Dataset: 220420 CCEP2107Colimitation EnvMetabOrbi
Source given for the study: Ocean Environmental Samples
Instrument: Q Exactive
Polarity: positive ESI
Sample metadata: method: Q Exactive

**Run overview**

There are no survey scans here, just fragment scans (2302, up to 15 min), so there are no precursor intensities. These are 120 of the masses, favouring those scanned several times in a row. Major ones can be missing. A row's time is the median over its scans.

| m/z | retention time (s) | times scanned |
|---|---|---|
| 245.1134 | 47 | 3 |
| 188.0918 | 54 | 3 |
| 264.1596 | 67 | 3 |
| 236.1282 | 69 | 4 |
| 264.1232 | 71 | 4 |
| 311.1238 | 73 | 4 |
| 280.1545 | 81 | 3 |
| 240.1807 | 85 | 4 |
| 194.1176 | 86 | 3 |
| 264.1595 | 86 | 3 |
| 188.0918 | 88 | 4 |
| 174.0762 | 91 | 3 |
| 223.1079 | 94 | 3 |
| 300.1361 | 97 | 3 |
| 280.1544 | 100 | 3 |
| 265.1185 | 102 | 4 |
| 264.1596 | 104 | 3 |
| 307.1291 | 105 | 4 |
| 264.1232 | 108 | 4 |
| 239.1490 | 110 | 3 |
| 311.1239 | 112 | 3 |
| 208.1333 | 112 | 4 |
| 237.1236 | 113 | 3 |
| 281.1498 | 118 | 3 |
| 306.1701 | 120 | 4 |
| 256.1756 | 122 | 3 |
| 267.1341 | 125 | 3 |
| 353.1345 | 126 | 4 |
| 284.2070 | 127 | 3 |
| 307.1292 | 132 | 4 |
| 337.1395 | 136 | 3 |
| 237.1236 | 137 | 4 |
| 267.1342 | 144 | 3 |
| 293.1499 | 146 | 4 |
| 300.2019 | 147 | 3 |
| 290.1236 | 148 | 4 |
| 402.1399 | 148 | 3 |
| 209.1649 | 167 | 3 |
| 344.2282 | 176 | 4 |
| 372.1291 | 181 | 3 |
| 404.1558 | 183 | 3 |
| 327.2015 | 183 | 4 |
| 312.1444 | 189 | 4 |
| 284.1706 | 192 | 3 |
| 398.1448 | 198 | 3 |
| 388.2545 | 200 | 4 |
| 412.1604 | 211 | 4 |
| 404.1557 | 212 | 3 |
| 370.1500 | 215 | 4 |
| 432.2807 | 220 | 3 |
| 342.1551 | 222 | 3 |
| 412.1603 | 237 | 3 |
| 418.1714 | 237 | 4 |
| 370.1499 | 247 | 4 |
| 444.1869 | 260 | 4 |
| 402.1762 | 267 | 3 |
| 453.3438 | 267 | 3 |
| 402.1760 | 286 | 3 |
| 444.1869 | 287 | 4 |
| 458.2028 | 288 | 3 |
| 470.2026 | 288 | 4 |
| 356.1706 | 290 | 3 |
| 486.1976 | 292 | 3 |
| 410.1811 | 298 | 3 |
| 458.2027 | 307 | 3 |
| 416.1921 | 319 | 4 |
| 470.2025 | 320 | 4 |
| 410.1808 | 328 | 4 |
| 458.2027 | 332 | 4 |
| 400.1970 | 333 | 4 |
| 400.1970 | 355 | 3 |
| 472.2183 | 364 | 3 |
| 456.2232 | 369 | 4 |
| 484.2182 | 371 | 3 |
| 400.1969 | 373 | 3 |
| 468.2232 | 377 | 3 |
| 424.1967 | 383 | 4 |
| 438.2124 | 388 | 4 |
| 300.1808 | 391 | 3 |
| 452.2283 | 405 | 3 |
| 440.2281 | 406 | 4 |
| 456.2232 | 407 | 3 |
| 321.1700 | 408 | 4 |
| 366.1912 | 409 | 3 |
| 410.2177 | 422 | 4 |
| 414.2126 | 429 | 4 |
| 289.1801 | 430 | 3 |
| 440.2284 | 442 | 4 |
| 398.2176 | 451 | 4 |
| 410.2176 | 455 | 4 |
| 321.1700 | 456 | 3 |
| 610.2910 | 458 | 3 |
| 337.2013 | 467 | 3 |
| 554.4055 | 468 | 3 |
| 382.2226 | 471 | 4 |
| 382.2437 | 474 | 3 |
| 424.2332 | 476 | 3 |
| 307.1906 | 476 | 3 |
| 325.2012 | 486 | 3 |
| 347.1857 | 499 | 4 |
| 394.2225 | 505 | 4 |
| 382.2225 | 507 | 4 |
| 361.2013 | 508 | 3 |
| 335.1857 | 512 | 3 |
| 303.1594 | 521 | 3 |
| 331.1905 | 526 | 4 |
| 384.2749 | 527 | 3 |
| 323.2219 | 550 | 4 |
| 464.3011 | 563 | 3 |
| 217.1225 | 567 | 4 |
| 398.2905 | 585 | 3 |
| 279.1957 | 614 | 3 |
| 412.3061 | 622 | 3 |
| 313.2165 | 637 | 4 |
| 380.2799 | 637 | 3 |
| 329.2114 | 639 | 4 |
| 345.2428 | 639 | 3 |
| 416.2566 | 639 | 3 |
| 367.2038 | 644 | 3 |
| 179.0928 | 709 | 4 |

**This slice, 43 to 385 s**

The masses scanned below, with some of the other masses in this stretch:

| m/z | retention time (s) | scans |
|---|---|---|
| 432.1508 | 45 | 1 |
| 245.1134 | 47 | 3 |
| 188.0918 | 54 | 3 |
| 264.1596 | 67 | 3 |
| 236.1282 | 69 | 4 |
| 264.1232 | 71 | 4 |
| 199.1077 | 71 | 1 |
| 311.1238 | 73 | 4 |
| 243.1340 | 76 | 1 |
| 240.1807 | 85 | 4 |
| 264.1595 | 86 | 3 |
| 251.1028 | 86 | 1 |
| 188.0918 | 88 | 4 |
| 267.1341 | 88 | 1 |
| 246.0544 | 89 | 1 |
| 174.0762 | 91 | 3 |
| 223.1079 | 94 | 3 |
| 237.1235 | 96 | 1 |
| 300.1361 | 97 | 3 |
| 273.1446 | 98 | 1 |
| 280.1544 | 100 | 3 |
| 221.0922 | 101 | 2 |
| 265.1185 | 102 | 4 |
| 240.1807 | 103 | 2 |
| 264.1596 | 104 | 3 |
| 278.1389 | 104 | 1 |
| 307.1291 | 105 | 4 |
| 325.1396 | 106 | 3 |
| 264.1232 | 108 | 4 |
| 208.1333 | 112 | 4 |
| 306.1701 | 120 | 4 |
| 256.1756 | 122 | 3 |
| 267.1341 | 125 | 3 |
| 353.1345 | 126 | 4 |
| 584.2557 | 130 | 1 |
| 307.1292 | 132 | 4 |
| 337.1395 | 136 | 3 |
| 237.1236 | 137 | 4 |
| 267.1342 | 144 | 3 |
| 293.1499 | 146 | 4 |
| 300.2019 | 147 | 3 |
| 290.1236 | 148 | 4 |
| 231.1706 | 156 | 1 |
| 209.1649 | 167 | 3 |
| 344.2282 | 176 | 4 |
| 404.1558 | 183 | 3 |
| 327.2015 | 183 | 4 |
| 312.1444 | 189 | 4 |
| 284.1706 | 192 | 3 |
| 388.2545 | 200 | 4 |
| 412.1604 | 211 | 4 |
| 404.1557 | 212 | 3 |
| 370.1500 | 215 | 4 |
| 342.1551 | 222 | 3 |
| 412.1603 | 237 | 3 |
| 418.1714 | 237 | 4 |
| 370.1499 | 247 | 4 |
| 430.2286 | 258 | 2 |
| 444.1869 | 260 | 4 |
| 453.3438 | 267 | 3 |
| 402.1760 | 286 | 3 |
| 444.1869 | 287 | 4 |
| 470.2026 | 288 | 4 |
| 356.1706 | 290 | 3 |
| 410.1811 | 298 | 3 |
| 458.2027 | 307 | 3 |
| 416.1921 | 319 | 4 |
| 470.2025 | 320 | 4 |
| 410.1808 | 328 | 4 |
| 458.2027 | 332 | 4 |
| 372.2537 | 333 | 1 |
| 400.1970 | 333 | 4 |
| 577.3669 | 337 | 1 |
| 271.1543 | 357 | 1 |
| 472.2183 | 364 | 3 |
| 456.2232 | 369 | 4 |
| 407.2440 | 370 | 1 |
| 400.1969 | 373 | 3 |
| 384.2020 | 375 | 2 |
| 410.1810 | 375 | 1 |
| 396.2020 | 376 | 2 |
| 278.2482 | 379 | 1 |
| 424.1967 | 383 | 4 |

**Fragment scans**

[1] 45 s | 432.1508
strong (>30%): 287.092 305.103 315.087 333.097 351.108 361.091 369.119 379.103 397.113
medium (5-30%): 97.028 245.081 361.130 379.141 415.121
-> Ion C18H26NO11+, likely [M+NH4]+ of C18H22O11; structure open.
Peak formulas, by exact mass: 97.028 C5H5O2+ | 287.092 C16H15O5+ | 305.103 C16H17O6+ | 315.087 C17H15O6+ | 333.097 C17H17O7+ | 351.108 C17H19O8+ | 361.091 C18H17O8+ | 369.119 C17H21O9+ (CH5NO2 lost) | 379.103 C18H19O9+ (2 H2O + NH3 lost) | 397.113 C18H21O10+ (H2O + NH3 lost)

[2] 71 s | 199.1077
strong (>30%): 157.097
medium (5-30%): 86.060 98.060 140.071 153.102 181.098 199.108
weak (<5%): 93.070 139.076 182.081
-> Ion formula C9H15N2O3+; adduct and structure open.
Peak formulas, by exact mass: 86.060 C4H8NO+ | 98.060 C5H8NO+ | 140.071 C7H10NO2+ (C2H5NO lost) | 153.102 C8H13N2O+ (CH2O2 lost) | 157.097 C7H13N2O2+ (C2H2O lost) | 181.098 C9H13N2O2+ (H2O lost) | 199.108 precursor

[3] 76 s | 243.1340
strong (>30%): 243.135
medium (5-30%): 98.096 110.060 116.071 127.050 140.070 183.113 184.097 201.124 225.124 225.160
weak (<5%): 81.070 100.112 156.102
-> Ion formula C11H19N2O4+; adduct and structure open.
Peak formulas, by exact mass: 81.070 C6H9+ | 98.096 C6H12N+ | 100.112 C6H14N+ | 110.060 C6H8NO+ | 116.071 C5H10NO2+ | 127.050 C5H7N2O2+ | 140.070 C7H10NO2+ | 156.102 C8H14NO2+ (C3H5NO2 lost) | 183.113 C9H15N2O2+ (C2H4O2 lost) | 184.097 C9H14NO3+ (C2H5NO lost) | 201.124 C9H17N2O3+ (C2H2O lost) | 225.124 C11H17N2O3+ (H2O lost) | 243.135 precursor

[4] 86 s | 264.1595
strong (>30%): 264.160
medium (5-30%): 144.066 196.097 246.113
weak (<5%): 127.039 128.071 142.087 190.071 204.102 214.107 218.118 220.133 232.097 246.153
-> Ion formula C15H22NO3+; adduct and structure open.
Peak formulas, by exact mass: 127.039 C6H7O3+ | 128.071 C6H10NO2+ | 142.087 C7H12NO2+ | 144.066 C6H10NO3+ | 196.097 C10H14NO3+ (C5H8 lost) | 204.102 C12H14NO2+ (C3H8O lost) | 218.118 C13H16NO2+ (C2H6O lost) | 220.133 C13H18NO2+ (C2H4O lost) | 264.160 precursor

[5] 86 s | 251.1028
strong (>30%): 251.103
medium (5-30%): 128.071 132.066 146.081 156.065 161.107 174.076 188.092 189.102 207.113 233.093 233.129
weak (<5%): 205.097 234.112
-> Ion formula C12H15N2O4+; adduct and structure open.
Peak formulas, by exact mass: 128.071 C6H10NO2+ | 132.066 C5H10NO3+ | 146.081 C6H12NO3+ | 156.065 C7H10NO3+ (C5H5NO lost) | 161.107 C10H13N2+ (C2H2O4 lost) | 174.076 C7H12NO4+ (C5H3N lost) | 189.102 C11H13N2O+ (CH2O3 lost) | 205.097 C11H13N2O2+ (CH2O2 lost) | 207.113 C11H15N2O2+ (CO2 lost) | 233.093 C12H13N2O3+ (H2O lost) | 251.103 precursor

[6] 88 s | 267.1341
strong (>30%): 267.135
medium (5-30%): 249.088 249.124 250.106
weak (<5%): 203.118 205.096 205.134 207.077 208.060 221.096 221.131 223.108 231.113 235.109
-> Ion formula C13H19N2O4+; adduct and structure open.
Peak formulas, by exact mass: 203.118 C12H15N2O+ (CH2O2 + H2O lost) | 205.096 C11H13N2O2+ (C2H6O2 lost) | 205.134 C12H17N2O+ (CH2O3 lost) | 207.077 C10H11N2O3+ (C3H8O lost) | 208.060 C10H10NO4+ (C3H9N lost) | 223.108 C11H15N2O3+ (C2H4O lost) | 231.113 C13H15N2O2+ (2 H2O lost) | 249.124 C13H17N2O3+ (H2O lost) | 267.135 precursor

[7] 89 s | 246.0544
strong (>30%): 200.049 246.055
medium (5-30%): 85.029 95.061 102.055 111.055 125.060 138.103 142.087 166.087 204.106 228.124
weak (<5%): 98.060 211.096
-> Ion formula probably C8H12N3O4S+.
Peak formulas, by exact mass: 85.029 C4H5O2+ | 95.061 C5H7N2+ | 98.060 C5H8NO+ | 102.055 C4H8NO2+ | 111.055 C5H7N2O+ | 125.060 C7H9O2+ | 138.103 C7H12N3+ | 142.087 C7H12NO2+ | 200.049 C7H10N3O2S+ (CH2O2 lost) | 246.055 precursor

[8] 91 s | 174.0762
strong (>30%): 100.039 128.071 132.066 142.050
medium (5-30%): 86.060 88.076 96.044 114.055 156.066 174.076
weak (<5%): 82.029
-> Ion C7H12NO4+, likely [M+H]+ of C7H11NO4; structure open.
Peak formulas, by exact mass: 86.060 C4H8NO+ (C3H4O3 lost) | 88.076 C4H10NO+ (C3H2O3 lost) | 96.044 C5H6NO+ (C2H6O3 lost) | 100.039 C4H6NO2+ (C3H6O2 lost) | 114.055 C5H8NO2+ (C2H4O2 lost) | 128.071 C6H10NO2+ (CH2O2 lost) | 132.066 C5H10NO3+ (C2H2O lost) | 142.050 C6H8NO3+ (CH4O lost) | 156.066 C7H10NO3+ (H2O lost) | 174.076 precursor

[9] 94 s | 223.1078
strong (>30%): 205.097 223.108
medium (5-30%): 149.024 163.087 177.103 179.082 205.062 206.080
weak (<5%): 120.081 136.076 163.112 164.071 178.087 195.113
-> Ion formula C11H15N2O3+; adduct and structure open.
Peak formulas, by exact mass: 120.081 C8H10N+ | 136.076 C8H10NO+ (C3H5NO2 lost) | 149.024 C8H5O3+ (C3H10N2 lost) | 163.087 C9H11N2O+ (C2H4O2 lost) | 164.071 C9H10NO2+ (C2H5NO lost) | 177.103 C10H13N2O+ (CH2O2 lost) | 178.087 C10H12NO2+ (CH3NO lost) | 179.082 C9H11N2O2+ (C2H4O lost) | 195.113 C10H15N2O2+ (CO lost) | 205.097 C11H13N2O2+ (H2O lost) | 223.108 precursor

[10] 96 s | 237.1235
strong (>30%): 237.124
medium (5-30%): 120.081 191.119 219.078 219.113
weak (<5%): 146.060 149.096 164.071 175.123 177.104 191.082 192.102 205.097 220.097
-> Ion formula C12H17N2O3+; adduct and structure open.
Peak formulas, by exact mass: 120.081 C8H10N+ | 146.060 C9H8NO+ (C3H9NO2 lost) | 149.096 C10H13O+ (C2H4N2O2 lost) | 164.071 C9H10NO2+ (C3H7NO lost) | 175.123 C11H15N2+ (CH2O3 lost) | 191.082 C10H11N2O2+ (C2H6O lost) | 191.119 C11H15N2O+ (CH2O2 lost) | 192.102 C11H14NO2+ (CH3NO lost) | 205.097 C11H13N2O2+ (CH4O lost) | 219.113 C12H15N2O2+ (H2O lost) | 220.097 C12H14NO3+ (NH3 lost) | 237.124 precursor

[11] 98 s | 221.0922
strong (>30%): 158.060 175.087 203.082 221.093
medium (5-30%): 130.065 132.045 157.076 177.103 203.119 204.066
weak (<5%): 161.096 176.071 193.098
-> Ion formula C11H13N2O3+; adduct and structure open.
Peak formulas, by exact mass: 130.065 C9H8N+ (C2H5NO3 lost) | 132.045 C8H6NO+ (C3H7NO2 lost) | 157.076 C10H9N2+ (CH2O2 + H2O lost) | 158.060 C10H8NO+ (CH5NO2 lost) | 175.087 C10H11N2O+ (CH2O2 lost) | 177.103 C10H13N2O+ (CO2 lost) | 193.098 C10H13N2O2+ (CO lost) | 203.082 C11H11N2O2+ (H2O lost) | 204.066 C11H10NO3+ (NH3 lost) | 221.093 precursor

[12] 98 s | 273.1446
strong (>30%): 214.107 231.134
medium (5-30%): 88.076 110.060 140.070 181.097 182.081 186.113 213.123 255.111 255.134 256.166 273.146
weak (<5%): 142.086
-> Ion formula C12H21N2O5+; adduct and structure open.
Peak formulas, by exact mass: 88.076 C4H10NO+ | 110.060 C6H8NO+ | 140.070 C7H10NO2+ | 142.086 C7H12NO2+ | 181.097 C9H13N2O2+ (C3H8O3 lost) | 182.081 C9H12NO3+ (C3H9NO2 lost) | 186.113 C9H16NO3+ (C3H5NO2 lost) | 213.123 C10H17N2O3+ (C2H4O2 lost) | 214.107 C10H16NO4+ (C2H5NO lost) | 231.134 C10H19N2O4+ (C2H2O lost) | 255.134 C12H19N2O4+ (H2O lost) | 273.146 precursor

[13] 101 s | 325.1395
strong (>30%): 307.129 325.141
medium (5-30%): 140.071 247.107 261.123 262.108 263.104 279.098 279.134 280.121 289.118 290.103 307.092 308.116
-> Ion formula C15H21N2O6+; adduct and structure open.
Peak formulas, by exact mass: 140.071 C7H10NO2+ | 247.107 C13H15N2O3+ (C2H6O3 lost) | 261.123 C14H17N2O3+ (CH2O2 + H2O lost) | 262.108 C14H16NO4+ (CH5NO2 lost) | 279.098 C13H15N2O5+ (C2H6O lost) | 279.134 C14H19N2O4+ (CH2O2 lost) | 289.118 C15H17N2O4+ (2 H2O lost) | 290.103 C15H16NO5+ (H2O + NH3 lost) | 307.129 C15H19N2O5+ (H2O lost) | 325.141 precursor

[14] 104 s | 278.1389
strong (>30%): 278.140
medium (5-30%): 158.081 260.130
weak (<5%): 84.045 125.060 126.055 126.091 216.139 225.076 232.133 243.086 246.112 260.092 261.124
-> Ion formula C15H20NO4+; adduct and structure open.
Peak formulas, by exact mass: 84.045 C4H6NO+ | 125.060 C7H9O2+ | 126.055 C6H8NO2+ | 126.091 C7H12NO+ | 158.081 C7H12NO3+ | 216.139 C14H18NO+ (CH2O3 lost) | 232.133 C14H18NO2+ (CH2O2 lost) | 246.112 C14H16NO3+ (CH4O lost) | 278.140 precursor

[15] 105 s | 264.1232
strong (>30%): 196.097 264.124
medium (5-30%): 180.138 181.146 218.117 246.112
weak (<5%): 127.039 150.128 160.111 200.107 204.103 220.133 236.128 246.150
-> Ion C14H18NO4+, likely [M+H]+ of C14H17NO4; structure open.
Peak formulas, by exact mass: 127.039 C6H7O3+ | 150.128 C10H16N+ | 160.111 C11H14N+ | 180.138 C11H18NO+ (C3O3 lost) | 196.097 C10H14NO3+ (C4H4O lost) | 200.107 C13H14NO+ (CH2O2 + H2O lost) | 204.103 C12H14NO2+ (C2H4O2 lost) | 218.117 C13H16NO2+ (CH2O2 lost) | 220.133 C13H18NO2+ (CO2 lost) | 236.128 C13H18NO3+ (CO lost) | 246.112 C14H16NO3+ (H2O lost) | 264.124 precursor

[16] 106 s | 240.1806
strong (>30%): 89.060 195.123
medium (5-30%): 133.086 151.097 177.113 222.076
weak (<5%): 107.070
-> Ion C10H26NO5+, likely [M+NH4]+ of C10H22O5; structure open.
Ranked candidates for C10H22O5 [M+NH4]+: 3,6,9,12-Tetraoxatetradecan-1-ol, CCOCCOCCOCCOCCO (0.43) | other (0.57)
Peak formulas, by exact mass: 89.060 C4H9O2+ | 107.070 C4H11O3+ | 151.097 C6H15O4+ (C4H11NO lost) | 177.113 C8H17O4+ | 195.123 C8H19O5+ (C2H7N lost)

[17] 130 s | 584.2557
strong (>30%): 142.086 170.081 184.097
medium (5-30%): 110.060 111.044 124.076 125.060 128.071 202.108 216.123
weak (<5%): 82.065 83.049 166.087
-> Ion formula C24H42NO15+; adduct and structure open.
Peak formulas, by exact mass: 110.060 C6H8NO+ | 111.044 C6H7O2+ | 124.076 C7H10NO+ | 125.060 C7H9O2+ | 128.071 C6H10NO2+ | 142.086 C7H12NO2+ | 170.081 C8H12NO3+ | 184.097 C9H14NO3+ | 202.108 C9H16NO4+ | 216.123 C10H18NO4+

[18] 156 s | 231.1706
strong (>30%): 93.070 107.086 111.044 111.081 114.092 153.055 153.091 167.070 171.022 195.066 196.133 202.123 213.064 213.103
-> Ion C11H23N2O3+, likely [M+H]+ of C11H22N2O3; structure open. A better scan would help confirm this.
Peak formulas, by exact mass: 93.070 C7H9+ | 107.086 C8H11+ | 111.044 C6H7O2+ | 111.081 C7H11O+ | 114.092 C6H12NO+ | 153.091 C9H13O2+ | 196.133 C11H18NO2+ (H2O + NH3 lost)

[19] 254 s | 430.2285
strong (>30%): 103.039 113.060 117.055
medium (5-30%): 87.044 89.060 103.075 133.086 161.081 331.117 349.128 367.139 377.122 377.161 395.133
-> Ion C17H36NO11+, likely [M+NH4]+ of C17H32O11; structure open.
Ranked candidates for C17H32O11 [M+NH4]+: COC(=O)COCCOCCOCCOCCOCCOCCOCC(=O)O (0.44) | other (0.56)
Peak formulas, by exact mass: 87.044 C4H7O2+ | 89.060 C4H9O2+ | 103.039 C4H7O3+ | 103.075 C5H11O2+ | 113.060 C6H9O2+ | 117.055 C5H9O3+ | 133.086 C6H13O3+ | 161.081 C7H13O4+

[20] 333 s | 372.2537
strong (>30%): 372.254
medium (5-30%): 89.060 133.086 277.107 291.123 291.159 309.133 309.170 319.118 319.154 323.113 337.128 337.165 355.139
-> Fragments with one fitting formula: 133.086 C6H13O3+, 89.060 C4H9O2+. Commonly read as 133.086 (polyethylene glycol unit), 89.060 (polyethylene glycol unit), though other structures fit.

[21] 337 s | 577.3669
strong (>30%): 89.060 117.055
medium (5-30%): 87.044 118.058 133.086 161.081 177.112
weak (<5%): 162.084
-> Fragments with one fitting formula: 161.081 C7H13O4+, 133.086 C6H13O3+, 117.055 C5H9O3+, 89.060 C4H9O2+, 87.044 C4H7O2+. Commonly read as 133.086 (polyethylene glycol unit), 89.060 (polyethylene glycol unit), though other structures fit.

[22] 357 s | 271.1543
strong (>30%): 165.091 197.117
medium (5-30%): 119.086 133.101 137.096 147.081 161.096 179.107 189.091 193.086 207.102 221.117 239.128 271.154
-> Ion formula C14H23O5+; adduct and structure open.
Peak formulas, by exact mass: 119.086 C9H11+ | 133.101 C10H13+ | 137.096 C9H13O+ | 147.081 C10H11O+ | 161.096 C11H13O+ | 165.091 C10H13O2+ | 179.107 C11H15O2+ (C3H8O3 lost) | 189.091 C12H13O2+ | 193.086 C11H13O3+ | 197.117 C11H17O3+ (C3H6O2 lost) | 207.102 C12H15O3+ | 221.117 C13H17O3+ | 239.128 C13H19O4+ (CH4O lost) | 271.154 precursor

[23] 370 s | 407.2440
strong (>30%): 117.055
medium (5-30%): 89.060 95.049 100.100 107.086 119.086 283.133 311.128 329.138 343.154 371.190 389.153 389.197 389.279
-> Fragments with one fitting formula: 119.086 C9H11+, 117.055 C5H9O3+, 107.086 C8H11+, 95.049 C6H7O+, 89.060 C4H9O2+.

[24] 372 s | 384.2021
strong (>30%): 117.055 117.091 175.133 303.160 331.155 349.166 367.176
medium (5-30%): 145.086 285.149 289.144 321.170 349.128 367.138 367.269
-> Ion C19H30NO7+, likely [M+NH4]+ of C19H26O7; structure open.
Peak formulas, by exact mass: 117.055 C5H9O3+ | 117.091 C6H13O2+ | 145.086 C7H13O3+ | 175.133 C9H19O3+ | 285.149 C18H21O3+ | 289.144 C17H21O4+ | 303.160 C18H23O4+ | 321.170 C18H25O5+ (CH5NO2 lost) | 331.155 C19H23O5+ (2 H2O + NH3 lost) | 349.166 C19H25O6+ (H2O + NH3 lost) | 367.176 C19H27O7+ (NH3 lost)

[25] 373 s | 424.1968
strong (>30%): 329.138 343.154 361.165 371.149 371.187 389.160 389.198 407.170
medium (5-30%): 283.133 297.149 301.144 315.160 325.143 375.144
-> Ion C21H30NO8+, likely [M+NH4]+ of C21H26O8; structure open.
Peak formulas, by exact mass: 283.133 C18H19O3+ | 297.149 C19H21O3+ | 301.144 C18H21O4+ | 315.160 C19H23O4+ | 325.143 C20H21O4+ | 329.138 C19H21O5+ | 343.154 C20H23O5+ | 361.165 C20H25O6+ (CH5NO2 lost) | 371.149 C21H23O6+ (2 H2O + NH3 lost) | 375.144 C20H23O7+ | 389.160 C21H25O7+ (H2O + NH3 lost) | 407.170 C21H27O8+ (NH3 lost)

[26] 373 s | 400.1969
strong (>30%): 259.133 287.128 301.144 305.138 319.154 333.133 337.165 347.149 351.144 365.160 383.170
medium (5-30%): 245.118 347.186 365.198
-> Ion C19H30NO8+, likely [M+NH4]+ of C19H26O8; structure open.
Peak formulas, by exact mass: 259.133 C16H19O3+ | 287.128 C17H19O4+ | 301.144 C18H21O4+ | 305.138 C17H21O5+ | 319.154 C18H23O5+ | 333.133 C18H21O6+ | 337.165 C18H25O6+ (CH5NO2 lost) | 347.149 C19H23O6+ (2 H2O + NH3 lost) | 351.144 C18H23O7+ | 365.160 C19H25O7+ (H2O + NH3 lost) | 383.170 C19H27O8+ (NH3 lost)

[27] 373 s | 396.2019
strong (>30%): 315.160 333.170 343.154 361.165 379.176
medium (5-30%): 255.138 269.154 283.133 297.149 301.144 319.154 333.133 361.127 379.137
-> Ion C20H30NO7+, likely [M+NH4]+ of C20H26O7; structure open.
Peak formulas, by exact mass: 255.138 C17H19O2+ | 269.154 C18H21O2+ | 283.133 C18H19O3+ | 297.149 C19H21O3+ | 301.144 C18H21O4+ | 315.160 C19H23O4+ | 319.154 C18H23O5+ (C2H7NO2 lost) | 333.133 C18H21O6+ | 333.170 C19H25O5+ (CH5NO2 lost) | 343.154 C20H23O5+ (2 H2O + NH3 lost) | 361.165 C20H25O6+ (H2O + NH3 lost) | 379.176 C20H27O7+ (NH3 lost)

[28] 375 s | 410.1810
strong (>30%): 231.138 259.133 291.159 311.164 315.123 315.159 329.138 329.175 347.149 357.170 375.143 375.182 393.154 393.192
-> Ion C20H28NO8+, likely [M+NH4]+ of C20H24O8; structure open.
Peak formulas, by exact mass: 231.138 C15H19O2+ | 259.133 C16H19O3+ | 291.159 C17H23O4+ | 315.123 C18H19O5+ | 315.159 C19H23O4+ (CH5NO4 lost) | 329.138 C19H21O5+ | 347.149 C19H23O6+ (CH5NO2 lost) | 375.143 C20H23O7+ (H2O + NH3 lost) | 393.154 C20H25O8+ (NH3 lost)

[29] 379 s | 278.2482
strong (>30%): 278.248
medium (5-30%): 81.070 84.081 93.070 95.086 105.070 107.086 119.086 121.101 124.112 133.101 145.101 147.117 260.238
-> Ion formula C18H32NO+; adduct and structure open.
Peak formulas, by exact mass: 81.070 C6H9+ | 84.081 C5H10N+ | 93.070 C7H9+ | 95.086 C7H11+ | 105.070 C8H9+ | 107.086 C8H11+ | 119.086 C9H11+ | 121.101 C9H13+ | 124.112 C8H14N+ | 133.101 C10H13+ | 145.101 C11H13+ | 147.117 C11H15+ | 260.238 C18H30N+ (H2O lost) | 278.248 precursor

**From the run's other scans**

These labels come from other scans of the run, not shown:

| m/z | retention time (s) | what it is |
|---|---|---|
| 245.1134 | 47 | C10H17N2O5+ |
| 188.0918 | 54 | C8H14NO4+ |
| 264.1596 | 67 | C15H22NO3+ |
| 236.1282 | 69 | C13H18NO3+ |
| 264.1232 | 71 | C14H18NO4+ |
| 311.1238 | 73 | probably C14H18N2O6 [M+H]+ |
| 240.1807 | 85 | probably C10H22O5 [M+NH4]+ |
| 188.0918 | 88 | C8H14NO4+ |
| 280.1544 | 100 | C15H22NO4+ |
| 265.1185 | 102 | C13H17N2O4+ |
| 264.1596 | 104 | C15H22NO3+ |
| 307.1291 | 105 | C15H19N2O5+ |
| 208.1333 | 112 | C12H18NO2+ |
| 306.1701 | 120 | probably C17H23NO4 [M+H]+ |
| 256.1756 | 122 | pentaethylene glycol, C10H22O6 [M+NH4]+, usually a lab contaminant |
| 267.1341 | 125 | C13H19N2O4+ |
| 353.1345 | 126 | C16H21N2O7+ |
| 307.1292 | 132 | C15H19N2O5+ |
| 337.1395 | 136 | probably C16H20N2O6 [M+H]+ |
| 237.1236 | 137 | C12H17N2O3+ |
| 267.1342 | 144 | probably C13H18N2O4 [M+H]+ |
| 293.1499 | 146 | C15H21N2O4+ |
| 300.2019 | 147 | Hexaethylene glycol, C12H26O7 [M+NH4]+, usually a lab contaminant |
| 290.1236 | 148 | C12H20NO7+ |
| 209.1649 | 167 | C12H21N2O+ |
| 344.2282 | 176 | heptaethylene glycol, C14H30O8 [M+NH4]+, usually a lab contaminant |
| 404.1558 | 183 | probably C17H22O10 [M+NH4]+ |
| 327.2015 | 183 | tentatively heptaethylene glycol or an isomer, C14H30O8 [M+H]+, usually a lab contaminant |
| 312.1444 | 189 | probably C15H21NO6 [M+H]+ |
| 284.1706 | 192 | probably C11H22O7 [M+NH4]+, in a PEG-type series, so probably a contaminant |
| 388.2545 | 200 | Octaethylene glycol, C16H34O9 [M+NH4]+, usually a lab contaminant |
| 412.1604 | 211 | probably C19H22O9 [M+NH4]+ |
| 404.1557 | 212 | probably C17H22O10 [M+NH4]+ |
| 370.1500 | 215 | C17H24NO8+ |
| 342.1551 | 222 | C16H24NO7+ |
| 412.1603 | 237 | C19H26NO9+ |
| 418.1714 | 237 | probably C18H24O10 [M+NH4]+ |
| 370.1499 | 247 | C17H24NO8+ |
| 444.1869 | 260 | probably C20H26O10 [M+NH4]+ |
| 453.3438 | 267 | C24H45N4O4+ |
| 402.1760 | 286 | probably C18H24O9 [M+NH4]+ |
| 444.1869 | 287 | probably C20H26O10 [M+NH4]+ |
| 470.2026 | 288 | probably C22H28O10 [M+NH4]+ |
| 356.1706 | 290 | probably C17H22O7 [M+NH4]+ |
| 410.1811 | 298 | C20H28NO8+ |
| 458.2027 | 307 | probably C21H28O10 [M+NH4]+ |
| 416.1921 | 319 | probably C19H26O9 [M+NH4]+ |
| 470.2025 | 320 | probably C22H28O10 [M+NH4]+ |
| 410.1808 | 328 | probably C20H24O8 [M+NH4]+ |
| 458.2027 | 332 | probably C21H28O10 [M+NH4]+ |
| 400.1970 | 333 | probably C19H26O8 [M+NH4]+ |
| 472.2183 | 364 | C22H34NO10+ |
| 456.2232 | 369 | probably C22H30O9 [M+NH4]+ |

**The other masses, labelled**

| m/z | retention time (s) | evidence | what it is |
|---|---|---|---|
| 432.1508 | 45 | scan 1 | probably C18H22O11 [M+NH4]+ |
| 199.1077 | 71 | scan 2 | C9H15N2O3+ |
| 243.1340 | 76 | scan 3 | C11H19N2O4+ |
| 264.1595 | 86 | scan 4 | C15H22NO3+ |
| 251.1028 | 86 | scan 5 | C12H15N2O4+ |
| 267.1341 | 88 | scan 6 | C13H19N2O4+ |
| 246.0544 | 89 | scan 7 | tentatively C8H12N3O4S+ |
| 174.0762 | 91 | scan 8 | probably C7H11NO4 [M+H]+ |
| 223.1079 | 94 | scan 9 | C11H15N2O3+ |
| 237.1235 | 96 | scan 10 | C12H17N2O3+ |
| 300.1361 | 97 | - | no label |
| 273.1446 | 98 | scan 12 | C12H21N2O5+ |
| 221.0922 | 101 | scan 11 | C11H13N2O3+ |
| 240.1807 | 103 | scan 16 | probably C10H22O5 [M+NH4]+ |
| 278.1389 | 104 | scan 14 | C15H20NO4+ |
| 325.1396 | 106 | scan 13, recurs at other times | C15H21N2O6+ (perhaps background, or a peak's tail) |
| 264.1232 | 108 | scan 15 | probably C14H17NO4 [M+H]+ |
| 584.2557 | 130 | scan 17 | C24H42NO15+ |
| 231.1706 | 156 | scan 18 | probably C11H22N2O3 [M+H]+ |
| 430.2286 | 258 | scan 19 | probably C17H32O11 [M+NH4]+ |
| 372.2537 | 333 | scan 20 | no label |
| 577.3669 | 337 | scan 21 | no label |
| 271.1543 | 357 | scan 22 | C14H23O5+ |
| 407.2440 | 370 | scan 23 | no label |
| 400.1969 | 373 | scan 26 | probably C19H26O8 [M+NH4]+ |
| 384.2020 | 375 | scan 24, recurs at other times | probably C19H26O7 [M+NH4]+ (perhaps background, or a peak's tail) |
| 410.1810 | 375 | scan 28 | probably C20H24O8 [M+NH4]+ |
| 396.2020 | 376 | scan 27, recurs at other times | probably C20H26O7 [M+NH4]+ (perhaps background, or a peak's tail) |
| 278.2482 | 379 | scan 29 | C18H32NO+ |
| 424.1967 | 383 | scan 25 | probably C21H26O8 [M+NH4]+ |